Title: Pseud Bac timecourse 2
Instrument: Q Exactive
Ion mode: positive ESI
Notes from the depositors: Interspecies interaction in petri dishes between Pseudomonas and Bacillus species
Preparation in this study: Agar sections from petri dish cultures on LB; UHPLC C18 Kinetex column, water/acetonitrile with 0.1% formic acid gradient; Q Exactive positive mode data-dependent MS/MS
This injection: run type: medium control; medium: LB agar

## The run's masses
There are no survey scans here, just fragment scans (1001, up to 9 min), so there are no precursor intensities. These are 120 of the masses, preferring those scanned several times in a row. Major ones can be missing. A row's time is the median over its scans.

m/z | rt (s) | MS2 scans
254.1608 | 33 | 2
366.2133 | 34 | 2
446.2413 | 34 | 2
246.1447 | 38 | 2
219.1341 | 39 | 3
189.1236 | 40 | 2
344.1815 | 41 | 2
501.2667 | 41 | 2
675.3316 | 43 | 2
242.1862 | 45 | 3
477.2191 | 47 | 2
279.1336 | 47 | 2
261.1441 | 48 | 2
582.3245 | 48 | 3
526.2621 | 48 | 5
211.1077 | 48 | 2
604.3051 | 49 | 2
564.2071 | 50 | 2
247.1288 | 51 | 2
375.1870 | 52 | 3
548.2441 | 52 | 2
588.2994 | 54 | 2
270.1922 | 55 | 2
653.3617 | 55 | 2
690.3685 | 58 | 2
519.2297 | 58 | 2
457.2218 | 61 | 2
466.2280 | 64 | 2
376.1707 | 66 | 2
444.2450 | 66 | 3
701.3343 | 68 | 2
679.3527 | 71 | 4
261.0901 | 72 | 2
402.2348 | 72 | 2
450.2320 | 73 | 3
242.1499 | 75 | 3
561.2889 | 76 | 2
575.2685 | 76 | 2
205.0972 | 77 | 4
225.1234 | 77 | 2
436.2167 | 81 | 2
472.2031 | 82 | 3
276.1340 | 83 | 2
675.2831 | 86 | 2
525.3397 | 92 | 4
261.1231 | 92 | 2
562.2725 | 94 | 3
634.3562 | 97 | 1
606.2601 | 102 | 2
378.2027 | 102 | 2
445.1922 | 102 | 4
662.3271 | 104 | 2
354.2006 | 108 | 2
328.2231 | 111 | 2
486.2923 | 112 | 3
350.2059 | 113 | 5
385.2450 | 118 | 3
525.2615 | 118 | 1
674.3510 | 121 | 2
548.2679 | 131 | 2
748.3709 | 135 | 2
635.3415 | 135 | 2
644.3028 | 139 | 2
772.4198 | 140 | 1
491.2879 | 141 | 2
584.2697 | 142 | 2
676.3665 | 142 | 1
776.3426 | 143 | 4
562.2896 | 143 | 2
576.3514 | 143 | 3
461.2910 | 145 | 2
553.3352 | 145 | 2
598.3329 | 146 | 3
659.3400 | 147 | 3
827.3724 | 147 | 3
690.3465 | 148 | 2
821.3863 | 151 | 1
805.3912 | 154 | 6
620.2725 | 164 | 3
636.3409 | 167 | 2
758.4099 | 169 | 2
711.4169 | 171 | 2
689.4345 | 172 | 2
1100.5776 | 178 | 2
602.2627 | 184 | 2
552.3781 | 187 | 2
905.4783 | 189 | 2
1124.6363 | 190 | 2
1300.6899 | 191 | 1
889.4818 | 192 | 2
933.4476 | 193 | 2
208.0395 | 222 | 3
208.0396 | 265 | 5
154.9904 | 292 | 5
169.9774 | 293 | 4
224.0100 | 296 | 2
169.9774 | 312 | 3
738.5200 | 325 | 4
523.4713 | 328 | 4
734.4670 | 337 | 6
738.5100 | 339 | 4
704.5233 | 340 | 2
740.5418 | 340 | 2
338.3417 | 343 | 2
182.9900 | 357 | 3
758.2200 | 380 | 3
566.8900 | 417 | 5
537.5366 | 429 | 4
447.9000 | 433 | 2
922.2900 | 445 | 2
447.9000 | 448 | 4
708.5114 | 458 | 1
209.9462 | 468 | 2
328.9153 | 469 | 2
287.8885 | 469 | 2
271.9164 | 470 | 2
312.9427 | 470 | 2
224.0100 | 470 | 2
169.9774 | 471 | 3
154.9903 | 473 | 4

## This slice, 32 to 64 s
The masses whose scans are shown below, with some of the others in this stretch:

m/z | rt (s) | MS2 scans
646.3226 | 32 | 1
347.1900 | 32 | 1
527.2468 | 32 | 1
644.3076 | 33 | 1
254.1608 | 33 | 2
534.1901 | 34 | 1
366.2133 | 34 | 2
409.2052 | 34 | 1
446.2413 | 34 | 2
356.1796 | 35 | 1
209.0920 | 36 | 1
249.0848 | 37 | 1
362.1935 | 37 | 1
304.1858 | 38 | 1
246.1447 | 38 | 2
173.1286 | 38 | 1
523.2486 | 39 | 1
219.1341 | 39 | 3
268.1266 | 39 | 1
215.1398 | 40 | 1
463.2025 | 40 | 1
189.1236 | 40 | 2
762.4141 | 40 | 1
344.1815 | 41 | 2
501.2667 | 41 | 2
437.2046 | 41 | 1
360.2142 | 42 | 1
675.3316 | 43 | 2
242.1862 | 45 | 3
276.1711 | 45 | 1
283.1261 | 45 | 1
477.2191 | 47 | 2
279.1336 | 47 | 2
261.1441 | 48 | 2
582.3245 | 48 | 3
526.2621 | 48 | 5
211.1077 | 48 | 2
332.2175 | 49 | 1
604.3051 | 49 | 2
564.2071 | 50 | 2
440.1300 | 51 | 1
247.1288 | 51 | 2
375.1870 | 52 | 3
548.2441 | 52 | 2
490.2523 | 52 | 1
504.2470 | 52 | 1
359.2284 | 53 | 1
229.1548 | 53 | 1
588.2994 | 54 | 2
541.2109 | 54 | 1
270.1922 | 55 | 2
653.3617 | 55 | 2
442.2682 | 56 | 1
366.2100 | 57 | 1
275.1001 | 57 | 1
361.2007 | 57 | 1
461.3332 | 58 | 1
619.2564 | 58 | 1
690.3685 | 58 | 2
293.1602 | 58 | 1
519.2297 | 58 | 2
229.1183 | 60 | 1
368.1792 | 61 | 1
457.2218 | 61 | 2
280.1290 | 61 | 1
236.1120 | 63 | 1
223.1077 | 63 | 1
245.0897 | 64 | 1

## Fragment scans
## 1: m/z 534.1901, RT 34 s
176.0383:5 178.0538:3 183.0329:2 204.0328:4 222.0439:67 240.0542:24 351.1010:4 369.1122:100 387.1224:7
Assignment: Candidate ion formulas, none certain: C25H32N3O8S+, score 0.10. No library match.

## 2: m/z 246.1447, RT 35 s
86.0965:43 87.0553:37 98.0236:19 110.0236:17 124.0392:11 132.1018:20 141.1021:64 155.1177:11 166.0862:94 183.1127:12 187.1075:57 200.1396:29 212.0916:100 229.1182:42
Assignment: C10H20N3O4+; most likely C10H19N3O4 as [M+H]+. No structure assigned. Likely class: Carboxylic acids and derivatives.
Chance of each structure for C10H19N3O4 [M+H]+:
- Asparaginyl-Isoleucine, CCC(C)C(NC(=O)C(N)CC(N)=O)C(=O)O, p=0.18
- Asn-Leu, CC(C)CC(NC(=O)C(N)CC(N)=O)C(=O)O, p=0.04
- other, p=0.78
Peak formulas, by exact mass:
- 229.1182 = C10H17N2O4+ loss of NH3
- 200.1396 = C9H18N3O2+ loss of CH2O2
- 187.1075 = C8H15N2O3+ loss of C2H5NO
- 183.1127 = C9H15N2O2+ loss of CH5NO2
- 166.0862 = C9H12NO2+
- 155.1177 = C8H15N2O+ loss of C2H5NO3
- 141.1021 = C7H13N2O+
- 132.1018 = C6H14NO2+
- 124.0392 = C6H6NO2+
- 110.0236 = C5H4NO2+
- 98.0236 = C4H4NO2+
- 87.0553 = C3H7N2O+
- 86.0965 = C5H12N+

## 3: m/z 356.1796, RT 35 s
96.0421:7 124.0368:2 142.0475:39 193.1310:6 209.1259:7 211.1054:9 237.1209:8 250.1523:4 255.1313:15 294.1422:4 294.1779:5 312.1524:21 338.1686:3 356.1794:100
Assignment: Best ion formula, uncertain: C14H27N3NaO6+.
Peak formulas, by exact mass:
- 356.1794 = precursor
- 338.1686 = C14H25N3NaO5+ loss of H2O
- 312.1524 = C12H23N3NaO5+ loss of C2H4O
- 294.1779 = C13H25N3NaO3+ loss of CH2O3
- 294.1422 = C12H21N3NaO4+ loss of C2H6O2
- 255.1313 = C10H20N2NaO4+
- 250.1523 = C11H21N3NaO2+
- 237.1209 = C10H18N2NaO3+
- 211.1054 = C8H16N2NaO3+
- 209.1259 = C9H18N2NaO2+
- 193.1310 = C9H18N2NaO+
- 142.0475 = C4H9NNaO3+
- 124.0368 = C4H7NNaO2+
- 96.0421 = C3H7NNaO+

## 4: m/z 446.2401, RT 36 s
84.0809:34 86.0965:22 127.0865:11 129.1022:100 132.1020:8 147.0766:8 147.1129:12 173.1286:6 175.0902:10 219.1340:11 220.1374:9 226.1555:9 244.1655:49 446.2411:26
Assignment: C19H36N5O5S+; most likely C19H35N5O5S as [M+H]+. No structure assigned. Likely class: Polypeptides. This scan alone may not settle the call.
Chance of each structure for C19H35N5O5S [M+H]+:
- CSCCC(N)C(=O)NC(C)C(=O)N1CCCC1C(=O)NC(CCCCN)C(=O)O (in silico), p=0.19
- other, p=0.81
Peak formulas, by exact mass:
- 446.2411 = precursor
- 244.1655 = C11H22N3O3+
- 226.1555 = C11H20N3O2+
- 220.1374 = C10H22NO2S+
- 219.1340 = C9H19N2O4+
- 175.0902 = C7H15N2OS+
- 173.1286 = C8H17N2O2+
- 147.1129 = C6H15N2O2+
- 147.0766 = C5H11N2O3+
- 132.1020 = C6H14NO2+
- 129.1022 = C6H13N2O+
- 127.0865 = C6H11N2O+
- 86.0965 = C5H12N+
- 84.0809 = C5H10N+

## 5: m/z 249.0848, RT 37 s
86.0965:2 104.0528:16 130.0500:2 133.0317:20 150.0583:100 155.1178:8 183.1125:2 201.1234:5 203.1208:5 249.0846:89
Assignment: Ion formula C10H14N2NaO4+; adduct and structure open. This ion alone may not settle the call. Some main peaks are unassigned, so the spectrum may be mixed.

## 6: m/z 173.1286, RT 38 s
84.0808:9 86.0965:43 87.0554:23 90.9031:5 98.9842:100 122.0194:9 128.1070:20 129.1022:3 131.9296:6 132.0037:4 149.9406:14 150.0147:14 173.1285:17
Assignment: Ion formula C8H17N2O2+; adduct and structure open. May be an in-source fragment. Some main peaks are unassigned, so the spectrum may be mixed.

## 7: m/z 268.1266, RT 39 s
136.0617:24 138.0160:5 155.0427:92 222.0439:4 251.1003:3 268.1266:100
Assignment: Appears at about the same time as scan 2, and together they fit one molecule, C10H19N3O4, as [M+H]+ there and [M+Na]+ here. The ion is then C10H19N3NaO4+.
Chance of each structure for C10H19N3O4 [M+Na]+:
- Ile-Asn, CCC(C)C(N)C(=O)NC(CC(N)=O)C(=O)O, p=0.09
- leucylasparagine, CC(C)CC(N)C(=O)NC(CC(N)=O)C(=O)O, p=0.05
- other, p=0.86
Peak formulas, by exact mass:
- 268.1266 = precursor
- 155.0427 = C4H8N2NaO3+
- 138.0160 = C4H5NNaO3+

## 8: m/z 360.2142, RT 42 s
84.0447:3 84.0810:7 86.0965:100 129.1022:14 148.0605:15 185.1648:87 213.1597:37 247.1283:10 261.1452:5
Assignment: C16H30N3O6+; most likely C16H29N3O6 as [M+H]+. No structure assigned. Likely class: Polypeptides.
Chance of each structure for C16H29N3O6 [M+H]+:
- Leu-Val-Glu, CC(C)CC(N)C(=O)NC(C(=O)NC(CCC(=O)O)C(=O)O)C(C)C, p=0.18
- Ile-Val-Glu, CCC(C)C(N)C(=O)NC(C(=O)NC(CCC(=O)O)C(=O)O)C(C)C, p=0.09
- Val-Leu-Glu, CC(C)CC(NC(=O)C(N)C(C)C)C(=O)NC(CCC(=O)O)C(=O)O, p=0.04
- other, p=0.69
Peak formulas, by exact mass:
- 261.1452 = C11H21N2O5+ loss of C5H9NO
- 247.1283 = C10H19N2O5+
- 213.1597 = C11H21N2O2+
- 185.1648 = C10H21N2O+
- 148.0605 = C5H10NO4+
- 129.1022 = C6H13N2O+
- 86.0965 = C5H12N+
- 84.0810 = C5H10N+

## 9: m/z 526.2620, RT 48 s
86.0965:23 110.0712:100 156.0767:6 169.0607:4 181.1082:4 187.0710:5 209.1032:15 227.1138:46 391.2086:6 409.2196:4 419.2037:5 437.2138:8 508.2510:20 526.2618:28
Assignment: C22H36N7O8+; most likely C22H35N7O8 as [M+H]+. No structure assigned. Likely class: Polypeptides.
Chance of each structure for C22H35N7O8 [M+H]+:
- CCC(C)C(NC(=O)CNC(=O)C(N)CCC(=O)O)C(=O)NC(Cc1cnc[nH]1)C(=O)NC(C)C(=O)O (in silico), p=0.14
- CC(C)CC(NC(=O)CNC(=O)C(N)CCC(=O)O)C(=O)NC(Cc1cnc[nH]1)C(=O)NC(C)C(=O)O, p=0.08
- other, p=0.78
Peak formulas, by exact mass:
- 526.2618 = precursor
- 508.2510 = C22H34N7O7+ loss of H2O
- 437.2138 = C19H29N6O6+ loss of C3H7NO2
- 419.2037 = C19H27N6O5+
- 187.0710 = C7H11N2O4+
- 169.0607 = C7H9N2O3+
- 156.0767 = C6H10N3O2+
- 110.0712 = C5H8N3+
- 86.0965 = C5H12N+

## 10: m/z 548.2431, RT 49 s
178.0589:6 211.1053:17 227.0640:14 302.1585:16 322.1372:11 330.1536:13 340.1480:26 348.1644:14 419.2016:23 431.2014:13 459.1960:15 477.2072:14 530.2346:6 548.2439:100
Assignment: Appears at about the same time as scan 9, and together they fit one molecule, C22H35N7O8, as [M+H]+ there and [M+Na]+ here. So this ion is probably C22H35N7NaO8+.
Peak formulas, by exact mass:
- 548.2439 = precursor
- 530.2346 = C22H33N7NaO7+ loss of H2O
- 419.2016 = C17H28N6NaO5+
- 211.1053 = C8H16N2NaO3+
- 178.0589 = C6H9N3NaO2+

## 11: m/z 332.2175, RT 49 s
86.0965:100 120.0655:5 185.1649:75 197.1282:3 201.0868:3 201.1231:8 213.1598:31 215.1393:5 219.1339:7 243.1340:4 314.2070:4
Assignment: [M+H]+ of C15H29N3O5; a weak lead is Leu-Val-Thr, CC(C)CC(N)C(=O)NC(C(=O)NC(C(=O)O)C(C)O)C(C)C or something close to it. Likely class: Polypeptides.
Chance of each structure for C15H29N3O5 [M+H]+:
- Leu-Val-Thr, CC(C)CC(N)C(=O)NC(C(=O)NC(C(=O)O)C(C)O)C(C)C, p=0.09
- Val-Leu-Thr, CC(C)CC(NC(=O)C(N)C(C)C)C(=O)NC(C(=O)O)C(C)O, p=0.05
- Ile-Val-Thr, CCC(C)C(N)C(=O)NC(C(=O)NC(C(=O)O)C(C)O)C(C)C, p=0.04
- other, p=0.82
Peak formulas, by exact mass:
- 314.2070 = C15H28N3O4+ loss of H2O
- 219.1339 = C9H19N2O4+
- 215.1393 = C10H19N2O3+
- 213.1598 = C11H21N2O2+
- 201.1231 = C9H17N2O3+
- 185.1649 = C10H21N2O+
- 120.0655 = C4H10NO3+
- 86.0965 = C5H12N+

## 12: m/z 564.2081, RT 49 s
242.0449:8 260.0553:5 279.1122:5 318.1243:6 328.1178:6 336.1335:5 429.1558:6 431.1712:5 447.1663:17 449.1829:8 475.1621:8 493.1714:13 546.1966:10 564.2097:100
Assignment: Mass differences fit H2O to 546.1966. Formula: undetermined. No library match.

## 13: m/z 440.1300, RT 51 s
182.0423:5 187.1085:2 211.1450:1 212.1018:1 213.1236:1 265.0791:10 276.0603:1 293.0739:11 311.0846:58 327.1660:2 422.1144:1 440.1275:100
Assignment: Best ion formula, uncertain: C16H23N3NaO10+. This ion alone may not settle the call.
Peak formulas, by exact mass:
- 440.1275 = precursor
- 311.0846 = C11H16N2NaO7+
- 293.0739 = C11H14N2NaO6+
- 265.0791 = C10H14N2NaO5+
- 182.0423 = C6H9NNaO4+

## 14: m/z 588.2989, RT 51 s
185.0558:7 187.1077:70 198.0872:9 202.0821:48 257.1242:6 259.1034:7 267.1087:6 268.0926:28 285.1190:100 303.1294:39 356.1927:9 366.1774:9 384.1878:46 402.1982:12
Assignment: C24H42N7O10+; most likely C24H41N7O10 as [M+H]+. No structure assigned. Likely class: Carboxylic acids and derivatives.
Peak formulas, by exact mass:
- 402.1982 = C16H28N5O7+
- 202.0821 = C7H12N3O4+
- 198.0872 = C8H12N3O3+
- 187.1077 = C8H15N2O3+
- 185.0558 = C7H9N2O4+

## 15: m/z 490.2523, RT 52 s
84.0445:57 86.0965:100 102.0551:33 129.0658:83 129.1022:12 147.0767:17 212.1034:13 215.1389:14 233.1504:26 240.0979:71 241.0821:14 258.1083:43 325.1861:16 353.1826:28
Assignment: Ion formula C20H36N5O9+; adduct and structure open. This ion alone may not settle the call.
Peak formulas, by exact mass:
- 258.1083 = C10H16N3O5+
- 241.0821 = C10H13N2O5+
- 240.0979 = C10H14N3O4+
- 233.1504 = C10H21N2O4+
- 215.1389 = C10H19N2O3+
- 212.1034 = C9H14N3O3+
- 147.0767 = C5H11N2O3+
- 129.1022 = C6H13N2O+
- 129.0658 = C5H9N2O2+
- 102.0551 = C4H8NO2+
- 86.0965 = C5H12N+
- 84.0445 = C4H6NO+

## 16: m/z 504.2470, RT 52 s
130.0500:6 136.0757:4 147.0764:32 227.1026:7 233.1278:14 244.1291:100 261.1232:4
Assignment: Ion formula C24H34N5O7+; adduct and structure open. Likely class: Polypeptides.
Peak formulas, by exact mass:
- 261.1232 = C14H17N2O3+
- 244.1291 = C10H18N3O4+
- 233.1278 = C13H17N2O2+
- 227.1026 = C10H15N2O4+
- 147.0764 = C5H11N2O3+
- 130.0500 = C5H8NO3+

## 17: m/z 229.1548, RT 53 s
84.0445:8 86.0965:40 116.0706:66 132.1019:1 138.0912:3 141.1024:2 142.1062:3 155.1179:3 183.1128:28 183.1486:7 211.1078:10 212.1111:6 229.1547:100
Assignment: Ion formula C11H21N2O3+; adduct and structure open. Likely class: Carboxylic acids and derivatives.
Peak formulas, by exact mass:
- 229.1547 = precursor
- 183.1486 = C10H19N2O+ loss of CH2O2
- 183.1128 = C9H15N2O2+ loss of C2H6O
- 155.1179 = C8H15N2O+ loss of C3H6O2
- 138.0912 = C8H12NO+ loss of C3H9NO2
- 116.0706 = C5H10NO2+
- 86.0965 = C5H12N+
- 84.0445 = C4H6NO+

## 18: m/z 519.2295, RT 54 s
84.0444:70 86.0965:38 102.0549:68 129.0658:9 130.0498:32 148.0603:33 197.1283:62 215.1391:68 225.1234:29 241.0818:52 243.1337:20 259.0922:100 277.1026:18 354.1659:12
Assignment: C21H35N4O11+; most likely C21H34N4O11 as [M+H]+. No structure assigned. Likely class: Polypeptides.
Chance of each structure for C21H34N4O11 [M+H]+:
- CC(C)CC(NC(=O)C(N)CCC(=O)O)C(=O)NC(CCC(=O)O)C(=O)NC(CCC(=O)O)C(=O)O (in silico), p=0.15
- other, p=0.85
Peak formulas, by exact mass:
- 354.1659 = C16H24N3O6+
- 277.1026 = C10H17N2O7+
- 259.0922 = C10H15N2O6+
- 243.1337 = C11H19N2O4+
- 241.0818 = C10H13N2O5+
- 225.1234 = C11H17N2O3+
- 215.1391 = C10H19N2O3+
- 197.1283 = C10H17N2O2+
- 148.0603 = C5H10NO4+
- 130.0498 = C5H8NO3+
- 129.0658 = C5H9N2O2+
- 102.0549 = C4H8NO2+
- 86.0965 = C5H12N+
- 84.0444 = C4H6NO+

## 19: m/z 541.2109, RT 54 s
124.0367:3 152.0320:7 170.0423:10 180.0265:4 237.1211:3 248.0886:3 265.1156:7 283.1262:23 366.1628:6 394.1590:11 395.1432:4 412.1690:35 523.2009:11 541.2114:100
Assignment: Appears at about the same time as scan 18, and the two masses fit one molecule, C21H34N4O11, as [M+H]+ there and [M+Na]+ here. The ion is then C21H34N4NaO11+.
Peak formulas, by exact mass:
- 541.2114 = precursor
- 523.2009 = C21H32N4NaO10+ loss of H2O
- 412.1690 = C16H27N3NaO8+
- 366.1628 = C15H25N3NaO6+
- 237.1211 = C10H18N2NaO3+
- 180.0265 = C6H7NNaO4+
- 170.0423 = C5H9NNaO4+
- 152.0320 = C5H7NNaO3+
- 124.0367 = C4H7NNaO2+

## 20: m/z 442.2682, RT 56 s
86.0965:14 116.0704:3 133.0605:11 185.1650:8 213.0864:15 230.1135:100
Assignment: C20H36N5O6+; most likely C20H35N5O6 as [M+H]+. No structure assigned.
Chance of each structure for C20H35N5O6 [M+H]+:
- CCC(C)C(N)C(=O)NC(C(=O)N1CCCC1C(=O)NC(CC(N)=O)C(=O)O)C(C)C (in silico), p=0.10
- CC(C)CC(N)C(=O)NC(C(=O)N1CCCC1C(=O)NC(CC(N)=O)C(=O)O)C(C)C (in silico), p=0.07
- other, p=0.83
Peak formulas, by exact mass:
- 230.1135 = C9H16N3O4+
- 213.0864 = C9H13N2O4+
- 185.1650 = C10H21N2O+
- 133.0605 = C4H9N2O3+
- 86.0965 = C5H12N+

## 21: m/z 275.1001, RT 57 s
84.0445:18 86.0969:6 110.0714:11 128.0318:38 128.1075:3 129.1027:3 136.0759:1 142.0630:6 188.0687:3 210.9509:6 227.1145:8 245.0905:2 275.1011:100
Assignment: C12H16N2NaO4+; most likely C12H16N2O4 as [M+Na]+. No structure assigned. Likely class: Carboxylic acids and derivatives.
Chance of each structure for C12H16N2O4 [M+Na]+:
- H-Phe-Ser-OH, NC(Cc1ccccc1)C(=O)NC(CO)C(=O)O, p=0.44
- Ser-phe, NC(CO)C(=O)NC(Cc1ccccc1)C(=O)O, p=0.04
- other, p=0.52
Peak formulas, by exact mass:
- 275.1011 = precursor
- 245.0905 = C11H14N2NaO3+ loss of CH2O
- 188.0687 = C9H11NNaO2+ loss of C3H5NO2
- 142.0630 = C8H9NNa+
- 129.1027 = C6H13N2O+
- 128.1075 = C7H14NO+
- 128.0318 = C3H7NNaO3+
- 86.0969 = C5H12N+
- 84.0445 = C4H6NO+

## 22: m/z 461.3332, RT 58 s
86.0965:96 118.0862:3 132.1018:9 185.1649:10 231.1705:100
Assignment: Ion formula C22H45N4O6+; adduct and structure open. Likely class: Carboxylic acids and derivatives.
Peak formulas, by exact mass:
- 231.1705 = C11H23N2O3+
- 185.1649 = C10H21N2O+
- 132.1018 = C6H14NO2+
- 86.0965 = C5H12N+

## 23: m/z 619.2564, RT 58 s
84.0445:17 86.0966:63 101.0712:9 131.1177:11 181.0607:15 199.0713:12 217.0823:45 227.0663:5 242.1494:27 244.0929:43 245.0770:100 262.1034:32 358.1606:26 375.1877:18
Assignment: C24H39N6O13+; most likely C24H38N6O13 as [M+H]+. No structure assigned. Likely class: Carboxylic acids and derivatives.
Chance of each structure for C24H38N6O13 [M+H]+:
- CC(C)CC(NC(=O)C(CCC(=O)O)NC(=O)C(N)CC(=O)O)C(=O)NC(CCC(N)=O)C(=O)NC(CC(=O)O)C(=O)O (in silico), p=0.16
- other, p=0.84
Peak formulas, by exact mass:
- 358.1606 = C15H24N3O7+
- 262.1034 = C9H16N3O6+
- 244.0929 = C9H14N3O5+
- 242.1494 = C11H20N3O3+
- 199.0713 = C8H11N2O4+
- 181.0607 = C8H9N2O3+
- 131.1177 = C6H15N2O+
- 101.0712 = C4H9N2O+
- 86.0966 = C5H12N+
- 84.0445 = C4H6NO+

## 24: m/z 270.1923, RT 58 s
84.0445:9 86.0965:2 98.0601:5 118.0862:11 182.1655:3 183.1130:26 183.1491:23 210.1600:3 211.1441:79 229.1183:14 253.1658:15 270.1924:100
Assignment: C12H24N5O2+; most likely C12H23N5O2 as [M+H]+. No structure assigned. Likely class: Carboxylic acids and derivatives.
Chance of each structure for C12H23N5O2 [M+H]+:
- cyclo(L-Leu-Arg), CC(C)CC1NC(=O)C(CCCNC(=N)N)NC1=O, p=0.50
- CCC(C)C1NC(=O)C(CCCNC(=N)N)NC1=O (in silico), p=0.06
- other, p=0.44
Peak formulas, by exact mass:
- 270.1924 = precursor
- 253.1658 = C12H21N4O2+ loss of NH3
- 211.1441 = C11H19N2O2+ loss of CH5N3
- 210.1600 = C11H20N3O+ loss of CH4N2O
- 183.1491 = C10H19N2O+ loss of C2H5N3O
- 183.1130 = C9H15N2O2+ loss of C3H9N3
- 118.0862 = C5H12NO2+
- 98.0601 = C5H8NO+
- 84.0445 = C4H6NO+

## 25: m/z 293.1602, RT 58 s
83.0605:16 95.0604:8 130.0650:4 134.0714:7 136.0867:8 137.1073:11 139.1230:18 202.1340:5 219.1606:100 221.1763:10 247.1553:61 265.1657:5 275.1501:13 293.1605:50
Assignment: Ion formula C14H21N4O3+; adduct and structure open.
Chance of each structure for C14H20N4O3 [M+H]+:
- CC(C)CC1NC=CN(C(Cc2cnc[nH]2)C(=O)O)C1=O (in silico), p=0.10
- other, p=0.90
Peak formulas, by exact mass:
- 293.1605 = precursor
- 275.1501 = C14H19N4O2+ loss of H2O
- 265.1657 = C13H21N4O2+ loss of CO
- 247.1553 = C13H19N4O+ loss of CH2O2
- 221.1763 = C12H21N4+ loss of C2O3
- 219.1606 = C12H19N4+ loss of C2H2O3
- 202.1340 = C12H16N3+ loss of C2H5NO3
- 139.1230 = C8H15N2+
- 137.1073 = C8H13N2+
- 136.0867 = C7H10N3+
- 134.0714 = C7H8N3+
- 130.0650 = C9H8N+
- 95.0604 = C5H7N2+
- 83.0605 = C4H7N2+

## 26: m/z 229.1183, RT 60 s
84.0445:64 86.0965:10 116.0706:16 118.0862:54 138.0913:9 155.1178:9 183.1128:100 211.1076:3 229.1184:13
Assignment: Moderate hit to Pyroglutamylvaline, CC(C)C(NC(=O)C1CCC(=O)N1)C(=O)O; C10H16N2O4 as [M+H]+. The formula is firmer than the structure.
Peak formulas, by exact mass:
- 229.1184 = precursor
- 211.1076 = C10H15N2O3+ loss of H2O
- 183.1128 = C9H15N2O2+ loss of CH2O2
- 155.1178 = C8H15N2O+ loss of C2H2O3
- 138.0913 = C8H12NO+ loss of C2H5NO3
- 118.0862 = C5H12NO2+
- 116.0706 = C5H10NO2+
- 86.0965 = C5H12N+
- 84.0445 = C4H6NO+

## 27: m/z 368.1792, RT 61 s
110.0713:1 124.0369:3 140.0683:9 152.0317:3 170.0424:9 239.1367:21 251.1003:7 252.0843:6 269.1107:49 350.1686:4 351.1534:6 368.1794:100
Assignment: C15H27N3NaO6+; most likely C15H27N3O6 as [M+Na]+. No structure assigned.
Peak formulas, by exact mass:
- 368.1794 = precursor
- 351.1534 = C15H24N2NaO6+ loss of NH3
- 350.1686 = C15H25N3NaO5+ loss of H2O
- 269.1107 = C10H18N2NaO5+ loss of C5H9NO
- 252.0843 = C10H15NNaO5+
- 251.1003 = C10H16N2NaO4+
- 239.1367 = C10H20N2NaO3+
- 170.0424 = C5H9NNaO4+
- 152.0317 = C5H7NNaO3+
- 140.0683 = C5H11NNaO2+
- 124.0369 = C4H7NNaO2+

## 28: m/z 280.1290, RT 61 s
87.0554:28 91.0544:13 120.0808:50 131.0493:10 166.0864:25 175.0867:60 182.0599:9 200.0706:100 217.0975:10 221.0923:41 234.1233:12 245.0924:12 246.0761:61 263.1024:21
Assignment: C13H17N3O4, seen as [M+H]+. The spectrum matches asparaginyl-phenylalanine, NC(=O)CC(N)C(=O)NC(Cc1ccccc1)C(=O)O (MSI level 2).
Peak formulas, by exact mass:
- 263.1024 = C13H15N2O4+ loss of NH3
- 245.0924 = C13H13N2O3+ loss of H2O + NH3
- 234.1233 = C12H16N3O2+ loss of CH2O2
- 221.0923 = C11H13N2O3+ loss of C2H5NO
- 217.0975 = C12H13N2O2+ loss of CH5NO2
- 200.0706 = C12H10NO2+
- 182.0599 = C12H8NO+
- 175.0867 = C10H11N2O+
- 166.0864 = C9H12NO2+
- 131.0493 = C9H7O+
- 120.0808 = C8H10N+ phenylalanine immonium
- 91.0544 = C7H7+ benzyl/tropylium
- 87.0554 = C3H7N2O+

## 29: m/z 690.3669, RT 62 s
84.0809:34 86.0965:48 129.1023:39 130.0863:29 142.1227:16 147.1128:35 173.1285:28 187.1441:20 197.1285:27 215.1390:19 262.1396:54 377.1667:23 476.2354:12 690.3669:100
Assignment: C29H52N7O12+; most likely C29H51N7O12 as [M+H]+. No structure assigned.
Peak formulas, by exact mass:
- 690.3669 = precursor
- 476.2354 = C19H34N5O9+
- 215.1390 = C10H19N2O3+
- 197.1285 = C10H17N2O2+
- 187.1441 = C9H19N2O2+
- 173.1285 = C8H17N2O2+
- 147.1128 = C6H15N2O2+
- 142.1227 = C8H16NO+
- 130.0863 = C6H12NO2+
- 129.1023 = C6H13N2O+
- 86.0965 = C5H12N+
- 84.0809 = C5H10N+

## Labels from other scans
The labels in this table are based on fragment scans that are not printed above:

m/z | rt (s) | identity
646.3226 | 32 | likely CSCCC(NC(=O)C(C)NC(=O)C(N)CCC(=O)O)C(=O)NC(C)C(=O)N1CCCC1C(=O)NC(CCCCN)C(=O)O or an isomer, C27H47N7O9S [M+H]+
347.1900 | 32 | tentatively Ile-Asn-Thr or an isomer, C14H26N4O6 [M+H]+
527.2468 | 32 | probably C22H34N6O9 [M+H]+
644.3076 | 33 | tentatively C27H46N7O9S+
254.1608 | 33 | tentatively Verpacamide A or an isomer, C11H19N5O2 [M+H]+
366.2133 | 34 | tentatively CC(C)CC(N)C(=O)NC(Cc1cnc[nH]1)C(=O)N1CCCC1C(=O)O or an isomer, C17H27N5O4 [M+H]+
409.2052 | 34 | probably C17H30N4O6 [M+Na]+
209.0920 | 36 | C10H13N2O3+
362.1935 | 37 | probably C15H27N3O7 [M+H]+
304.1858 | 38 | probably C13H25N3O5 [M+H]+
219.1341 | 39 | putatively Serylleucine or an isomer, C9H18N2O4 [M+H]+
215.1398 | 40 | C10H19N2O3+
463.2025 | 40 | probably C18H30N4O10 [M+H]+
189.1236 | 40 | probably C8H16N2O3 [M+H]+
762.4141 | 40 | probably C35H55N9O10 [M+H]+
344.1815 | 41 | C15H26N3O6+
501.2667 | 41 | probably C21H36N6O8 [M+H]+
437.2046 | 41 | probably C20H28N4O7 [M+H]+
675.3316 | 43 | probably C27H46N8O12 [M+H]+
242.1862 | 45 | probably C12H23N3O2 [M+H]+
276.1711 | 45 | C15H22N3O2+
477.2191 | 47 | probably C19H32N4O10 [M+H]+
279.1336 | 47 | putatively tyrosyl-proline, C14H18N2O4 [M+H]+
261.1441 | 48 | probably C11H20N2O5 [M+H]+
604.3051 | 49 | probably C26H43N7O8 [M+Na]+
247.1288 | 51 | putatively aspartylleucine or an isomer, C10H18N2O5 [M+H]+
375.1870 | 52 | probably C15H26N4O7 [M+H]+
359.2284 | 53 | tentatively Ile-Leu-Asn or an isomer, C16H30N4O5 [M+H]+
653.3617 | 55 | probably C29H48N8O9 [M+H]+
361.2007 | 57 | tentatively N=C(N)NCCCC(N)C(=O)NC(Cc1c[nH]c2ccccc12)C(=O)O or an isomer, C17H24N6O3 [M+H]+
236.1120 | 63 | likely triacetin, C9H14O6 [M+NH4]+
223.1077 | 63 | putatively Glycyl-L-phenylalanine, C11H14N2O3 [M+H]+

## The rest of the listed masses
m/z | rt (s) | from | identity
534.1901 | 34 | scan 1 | unlabelled
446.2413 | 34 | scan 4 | probably C19H35N5O5S [M+H]+
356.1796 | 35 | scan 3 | tentatively C14H27N3NaO6+
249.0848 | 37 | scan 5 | probably C10H14N2NaO4+ (the spectrum may be mixed)
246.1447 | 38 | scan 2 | probably C10H19N3O4 [M+H]+
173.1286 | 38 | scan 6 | probably C8H17N2O2+ (the spectrum may be mixed)
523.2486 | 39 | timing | probably [M+Na]+ of the molecule that gives 501.2667 (C21H36N6O8)
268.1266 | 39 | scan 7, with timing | probably [M+Na]+ of the molecule that gives 246.1447 (C10H19N3O4)
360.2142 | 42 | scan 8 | probably C16H29N3O6 [M+H]+
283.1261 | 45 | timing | probably [M+Na]+ of the molecule that gives 261.1441 (C11H20N2O5)
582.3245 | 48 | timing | probably [M+H]+ of the molecule that gives 604.3051 (C26H43N7O8)
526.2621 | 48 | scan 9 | probably C22H35N7O8 [M+H]+
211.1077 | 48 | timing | probably [M+H-2H2O]+ of the molecule that gives 247.1288 (putatively aspartylleucine or an isomer)
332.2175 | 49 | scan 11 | tentatively Leu-Val-Thr or an isomer, C15H29N3O5 [M+H]+
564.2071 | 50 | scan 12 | unlabelled
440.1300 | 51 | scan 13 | tentatively C16H23N3NaO10+
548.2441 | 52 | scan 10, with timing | probably [M+Na]+ of the molecule that gives 526.2621 (C22H35N7O8)
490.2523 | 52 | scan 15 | probably C20H36N5O9+
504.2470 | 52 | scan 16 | C24H34N5O7+
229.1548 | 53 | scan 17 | C11H21N2O3+
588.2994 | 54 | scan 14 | probably C24H41N7O10 [M+H]+
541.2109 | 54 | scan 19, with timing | probably [M+Na]+ of the molecule that gives 519.2297 (C21H34N4O11)
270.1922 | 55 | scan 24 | probably C12H23N5O2 [M+H]+
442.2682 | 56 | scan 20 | probably C20H35N5O6 [M+H]+
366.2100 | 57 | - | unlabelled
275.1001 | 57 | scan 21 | probably C12H16N2O4 [M+Na]+
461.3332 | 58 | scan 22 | C22H45N4O6+
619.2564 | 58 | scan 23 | probably C24H38N6O13 [M+H]+
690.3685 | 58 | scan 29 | probably C29H51N7O12 [M+H]+
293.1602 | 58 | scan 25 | C14H21N4O3+
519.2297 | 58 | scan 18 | probably C21H34N4O11 [M+H]+
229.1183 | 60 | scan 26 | tentatively Pyroglutamylvaline or an isomer, C10H16N2O4 [M+H]+
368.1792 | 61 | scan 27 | probably C15H27N3O6 [M+Na]+
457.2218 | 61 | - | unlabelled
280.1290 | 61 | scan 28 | putatively asparaginyl-phenylalanine, C13H17N3O4 [M+H]+
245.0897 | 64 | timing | probably [M+Na]+ of the molecule that gives 223.1077 (putatively Glycyl-L-phenylalanine)

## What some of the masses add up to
- At 38 s, 2 masses probably come from one molecule, C10H19N3O4: 246.1447 [M+H]+ and 268.1266 [M+Na]+.
- At 41 s, 2 masses probably come from one molecule, C21H36N6O8: 501.2667 [M+H]+ and 523.2486 [M+Na]+.
- At 48 s, 2 masses probably come from one molecule, C11H20N2O5: 261.1441 [M+H]+ and 283.1261 [M+Na]+.
- At 48 s, 2 masses probably come from one molecule, C22H35N7O8: 526.2621 [M+H]+ and 548.2441 [M+Na]+.
- At 49 s, 2 masses probably come from one molecule, C26H43N7O8: 604.3051 [M+Na]+ and 582.3245 [M+H]+.
- At 51 s, 2 masses probably come from one molecule, putatively aspartylleucine or an isomer (C10H18N2O5): 247.1288 [M+H]+ and 211.1077 [M+H-2H2O]+.
- At 58 s, 2 masses probably come from one molecule, C21H34N4O11: 519.2297 [M+H]+ and 541.2109 [M+Na]+.
- At 63 s, 2 masses probably come from one molecule, putatively Glycyl-L-phenylalanine (C11H14N2O3): 223.1077 [M+H]+ and 245.0897 [M+Na]+.